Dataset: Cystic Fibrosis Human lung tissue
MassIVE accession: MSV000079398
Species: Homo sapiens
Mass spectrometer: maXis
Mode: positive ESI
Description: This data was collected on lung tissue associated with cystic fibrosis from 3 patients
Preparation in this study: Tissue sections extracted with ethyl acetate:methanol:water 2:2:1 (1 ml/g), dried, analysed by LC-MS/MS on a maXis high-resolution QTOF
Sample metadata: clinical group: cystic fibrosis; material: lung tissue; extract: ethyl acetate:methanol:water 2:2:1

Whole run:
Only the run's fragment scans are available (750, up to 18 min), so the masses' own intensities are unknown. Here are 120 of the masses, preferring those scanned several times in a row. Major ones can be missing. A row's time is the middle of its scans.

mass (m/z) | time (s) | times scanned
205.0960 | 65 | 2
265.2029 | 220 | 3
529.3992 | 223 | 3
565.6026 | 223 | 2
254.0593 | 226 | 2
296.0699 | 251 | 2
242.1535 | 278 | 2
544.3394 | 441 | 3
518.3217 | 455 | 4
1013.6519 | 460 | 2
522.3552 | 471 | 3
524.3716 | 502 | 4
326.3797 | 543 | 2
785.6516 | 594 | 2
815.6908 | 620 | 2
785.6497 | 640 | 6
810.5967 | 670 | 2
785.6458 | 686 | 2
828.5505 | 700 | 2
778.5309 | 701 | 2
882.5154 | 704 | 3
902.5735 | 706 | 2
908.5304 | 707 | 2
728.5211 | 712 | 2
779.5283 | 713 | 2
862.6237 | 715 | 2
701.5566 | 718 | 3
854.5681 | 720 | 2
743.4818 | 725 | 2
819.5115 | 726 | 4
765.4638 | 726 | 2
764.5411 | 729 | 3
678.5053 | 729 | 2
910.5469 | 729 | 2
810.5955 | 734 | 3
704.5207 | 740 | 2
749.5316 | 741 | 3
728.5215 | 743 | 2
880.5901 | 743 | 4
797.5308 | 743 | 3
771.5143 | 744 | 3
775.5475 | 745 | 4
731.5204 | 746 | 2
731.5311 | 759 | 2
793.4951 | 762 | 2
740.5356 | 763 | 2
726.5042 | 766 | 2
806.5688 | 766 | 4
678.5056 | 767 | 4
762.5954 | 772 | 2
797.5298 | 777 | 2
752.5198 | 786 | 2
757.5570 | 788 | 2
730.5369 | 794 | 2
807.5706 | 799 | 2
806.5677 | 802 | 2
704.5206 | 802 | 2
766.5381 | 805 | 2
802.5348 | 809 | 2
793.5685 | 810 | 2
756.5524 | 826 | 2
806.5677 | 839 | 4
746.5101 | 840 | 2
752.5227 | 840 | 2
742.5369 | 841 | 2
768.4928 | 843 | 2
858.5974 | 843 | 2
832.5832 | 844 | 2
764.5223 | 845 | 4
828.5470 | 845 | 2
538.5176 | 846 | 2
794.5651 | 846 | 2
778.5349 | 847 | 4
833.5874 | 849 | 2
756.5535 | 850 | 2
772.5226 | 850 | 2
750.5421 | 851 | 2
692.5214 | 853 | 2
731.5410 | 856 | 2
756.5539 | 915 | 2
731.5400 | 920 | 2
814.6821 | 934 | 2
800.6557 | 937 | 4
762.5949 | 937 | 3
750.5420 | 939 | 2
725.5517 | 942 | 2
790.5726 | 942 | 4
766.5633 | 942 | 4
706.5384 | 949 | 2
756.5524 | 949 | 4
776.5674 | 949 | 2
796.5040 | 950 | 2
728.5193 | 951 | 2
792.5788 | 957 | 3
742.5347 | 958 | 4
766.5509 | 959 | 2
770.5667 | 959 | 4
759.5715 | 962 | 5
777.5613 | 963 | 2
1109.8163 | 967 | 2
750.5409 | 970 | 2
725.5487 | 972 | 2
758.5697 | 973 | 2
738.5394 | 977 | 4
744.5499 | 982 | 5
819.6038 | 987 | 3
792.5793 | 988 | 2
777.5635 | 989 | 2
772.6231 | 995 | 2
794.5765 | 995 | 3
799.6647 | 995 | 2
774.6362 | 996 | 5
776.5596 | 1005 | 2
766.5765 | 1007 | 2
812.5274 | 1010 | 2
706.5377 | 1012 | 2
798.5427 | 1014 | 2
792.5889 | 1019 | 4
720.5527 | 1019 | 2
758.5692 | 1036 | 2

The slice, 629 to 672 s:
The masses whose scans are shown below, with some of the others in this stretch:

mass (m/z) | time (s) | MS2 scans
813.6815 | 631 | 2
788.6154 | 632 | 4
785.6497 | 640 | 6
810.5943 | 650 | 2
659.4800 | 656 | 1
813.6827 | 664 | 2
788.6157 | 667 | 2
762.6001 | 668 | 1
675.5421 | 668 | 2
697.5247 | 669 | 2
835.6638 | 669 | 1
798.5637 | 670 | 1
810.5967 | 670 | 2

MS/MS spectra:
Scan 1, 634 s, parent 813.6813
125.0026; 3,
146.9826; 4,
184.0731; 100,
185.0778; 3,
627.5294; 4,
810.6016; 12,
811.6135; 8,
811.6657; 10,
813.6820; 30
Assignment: C47H94N2O6P+; most likely C47H93N2O6P as [M+H]+. No structure assigned.

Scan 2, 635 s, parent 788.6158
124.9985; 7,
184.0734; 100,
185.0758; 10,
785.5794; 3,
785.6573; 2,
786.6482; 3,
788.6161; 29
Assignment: Level 3: PC 36:1 | C44H86NO8P | [M+H]+.

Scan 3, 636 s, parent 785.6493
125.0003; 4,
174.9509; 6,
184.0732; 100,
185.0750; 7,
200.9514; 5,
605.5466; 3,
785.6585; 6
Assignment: Fragments are those of a sphingomyelin. Mass fits SM 40:2;O2, C45H89N2O6P, as [M+H]+. Sum composition; the individual chains are not resolved.

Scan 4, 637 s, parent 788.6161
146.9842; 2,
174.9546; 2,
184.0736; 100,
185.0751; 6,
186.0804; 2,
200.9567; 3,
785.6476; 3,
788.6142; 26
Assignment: C44H87NO8P+; most likely C44H86NO8P as [M+H]+. No structure assigned. Class: Glycerophospholipids.

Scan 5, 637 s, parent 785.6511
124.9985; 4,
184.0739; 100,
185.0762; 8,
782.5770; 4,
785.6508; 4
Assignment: [M+H]+ of SM 40:2;O2, C45H89N2O6P.

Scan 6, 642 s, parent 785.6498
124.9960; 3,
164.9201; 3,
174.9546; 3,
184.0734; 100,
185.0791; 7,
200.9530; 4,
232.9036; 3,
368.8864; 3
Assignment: Level 3: SM 40:2;O2 | C45H89N2O6P | [M+H]+. Sum composition; the individual chains are not resolved.

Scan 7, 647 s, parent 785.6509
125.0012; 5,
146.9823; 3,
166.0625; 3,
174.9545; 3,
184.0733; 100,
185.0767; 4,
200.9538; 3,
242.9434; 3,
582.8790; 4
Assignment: Probably SM 40:2;O2, C45H89N2O6P, as [M+H]+.

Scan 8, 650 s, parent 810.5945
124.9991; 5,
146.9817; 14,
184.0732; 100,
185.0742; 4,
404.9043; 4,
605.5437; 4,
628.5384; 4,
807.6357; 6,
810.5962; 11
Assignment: C46H85NO8P+; most likely C46H84NO8P as [M+H]+. No structure assigned.
Annotated peaks:
  m/z 628.5384 C37H75NO4P+
  m/z 810.5962 C46H85NO8P+ (precursor)

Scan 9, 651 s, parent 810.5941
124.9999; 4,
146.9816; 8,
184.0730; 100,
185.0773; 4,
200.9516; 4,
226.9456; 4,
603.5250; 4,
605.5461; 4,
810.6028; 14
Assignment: C46H85NO8P+; most likely C46H84NO8P as [M+H]+. No structure assigned.

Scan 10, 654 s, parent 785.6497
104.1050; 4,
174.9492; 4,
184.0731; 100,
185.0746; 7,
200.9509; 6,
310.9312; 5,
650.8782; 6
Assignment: sphingomyelin; SM 40:2;O2; C45H89N2O6P; [M+H]+.

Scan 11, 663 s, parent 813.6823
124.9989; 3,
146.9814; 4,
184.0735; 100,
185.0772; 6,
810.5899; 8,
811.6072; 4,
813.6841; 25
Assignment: C47H94N2O6P+; most likely C47H93N2O6P as [M+H]+. No structure assigned.

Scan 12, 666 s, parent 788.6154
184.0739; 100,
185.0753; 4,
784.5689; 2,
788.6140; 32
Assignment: PC 36:1, C44H86NO8P, [M+H]+; phosphatidylcholine by its class-specific fragments. Sum composition; the individual chains are not resolved.

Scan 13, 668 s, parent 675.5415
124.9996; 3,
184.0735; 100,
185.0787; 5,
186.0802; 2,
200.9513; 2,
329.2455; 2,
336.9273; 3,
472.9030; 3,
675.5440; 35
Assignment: SM 32:1;O2, C37H75N2O6P, [M+H]+; sphingomyelin by its class-specific fragments. Sum composition; the individual chains are not resolved.

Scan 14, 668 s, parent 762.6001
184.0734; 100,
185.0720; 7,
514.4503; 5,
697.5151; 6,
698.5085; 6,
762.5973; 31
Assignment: PC 34:0, C42H84NO8P, [M+H]+; phosphatidylcholine by its class-specific fragments. Only the total of carbons and double bonds is known.

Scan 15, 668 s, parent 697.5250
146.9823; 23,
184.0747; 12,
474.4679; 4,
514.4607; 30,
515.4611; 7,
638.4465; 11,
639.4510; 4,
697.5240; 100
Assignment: Elutes with scan 13, and together they fit one molecule, C37H75N2O6P, as [M+H]+ there and [M+Na]+ here. That would make the ion C37H75N2NaO6P+.

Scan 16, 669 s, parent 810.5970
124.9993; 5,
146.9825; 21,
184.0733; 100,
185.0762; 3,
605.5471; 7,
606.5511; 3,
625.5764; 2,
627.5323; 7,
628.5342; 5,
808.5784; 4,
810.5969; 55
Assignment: Composition C44H86NNaO8P+; not identified further. Class: Glycerophospholipids.

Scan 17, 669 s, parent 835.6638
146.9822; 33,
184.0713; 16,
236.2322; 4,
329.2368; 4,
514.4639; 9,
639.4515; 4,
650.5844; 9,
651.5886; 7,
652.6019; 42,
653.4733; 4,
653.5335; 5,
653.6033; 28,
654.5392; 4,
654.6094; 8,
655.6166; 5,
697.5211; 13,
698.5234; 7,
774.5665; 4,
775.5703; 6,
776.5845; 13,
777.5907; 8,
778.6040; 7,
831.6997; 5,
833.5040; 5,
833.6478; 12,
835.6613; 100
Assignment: Probably SM 42:2;O2, C47H93N2O6P, as [M+Na]+.
Annotated peaks:
  m/z 514.4639 C34H60NO2+
  m/z 639.4515 C33H65N2NaO6P+
  m/z 697.5211 C37H75N2NaO6P+
  m/z 777.5907 C43H83N2NaO6P+ (C4H10 lost)
  m/z 778.6040 C44H86NNaO6P+ (C3H7N lost)
  m/z 835.6613 C47H93N2NaO6P+ (precursor)

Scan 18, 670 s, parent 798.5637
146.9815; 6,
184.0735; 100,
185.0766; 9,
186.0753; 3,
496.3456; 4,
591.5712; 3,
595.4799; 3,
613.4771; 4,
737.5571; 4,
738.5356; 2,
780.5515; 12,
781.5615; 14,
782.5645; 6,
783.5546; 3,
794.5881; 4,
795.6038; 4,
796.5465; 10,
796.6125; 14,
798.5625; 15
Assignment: [M+H]+ of PC 36:4;O, C44H80NO9P.
Annotated peaks:
  m/z 613.4771 C32H70O8P+
  m/z 780.5515 C44H79NO8P+ (H2O lost)
  m/z 781.5615 C44H80NO8P+•
  m/z 798.5625 C44H81NO9P+ (precursor)

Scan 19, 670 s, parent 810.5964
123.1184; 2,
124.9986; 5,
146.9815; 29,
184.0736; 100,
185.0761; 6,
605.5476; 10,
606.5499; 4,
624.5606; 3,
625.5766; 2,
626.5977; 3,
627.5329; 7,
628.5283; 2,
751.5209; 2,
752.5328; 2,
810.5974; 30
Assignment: C46H85NO8P+; most likely C46H84NO8P as [M+H]+. No structure assigned. A better scan would help confirm this.
Annotated peaks:
  m/z 605.5476 C39H73O4+
  m/z 627.5329 C41H71O4+

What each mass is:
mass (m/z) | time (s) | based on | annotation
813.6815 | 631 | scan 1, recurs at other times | probably C47H93N2O6P [M+H]+ (perhaps background, or a peak's tail)
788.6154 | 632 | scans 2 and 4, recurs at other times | PC 36:1, C44H86NO8P [M+H]+ (perhaps background, or a peak's tail)
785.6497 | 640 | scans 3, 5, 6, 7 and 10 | SM 40:2;O2, C45H89N2O6P [M+H]+
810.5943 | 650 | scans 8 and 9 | probably C46H84NO8P [M+H]+
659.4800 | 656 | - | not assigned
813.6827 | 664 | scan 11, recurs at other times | probably C47H93N2O6P [M+H]+ (perhaps background, or a peak's tail)
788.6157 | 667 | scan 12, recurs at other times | PC 36:1, C44H86NO8P [M+H]+ (perhaps background, or a peak's tail)
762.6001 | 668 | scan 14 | PC 34:0, C42H84NO8P [M+H]+
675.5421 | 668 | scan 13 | SM 32:1;O2, C37H75N2O6P [M+H]+
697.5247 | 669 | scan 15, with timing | probably [M+Na]+ of the molecule that gives 675.5421 (SM 32:1;O2)
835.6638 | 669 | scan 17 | likely SM 42:2;O2, C47H93N2O6P [M+Na]+
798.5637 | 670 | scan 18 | PC 36:4;O, C44H80NO9P [M+H]+
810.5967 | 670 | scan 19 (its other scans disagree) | probably C46H84NO8P [M+H]+

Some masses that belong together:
- At 668 s, 2 masses probably come from one molecule, SM 32:1;O2 (C37H75N2O6P): 675.5421 [M+H]+ and 697.5247 [M+Na]+.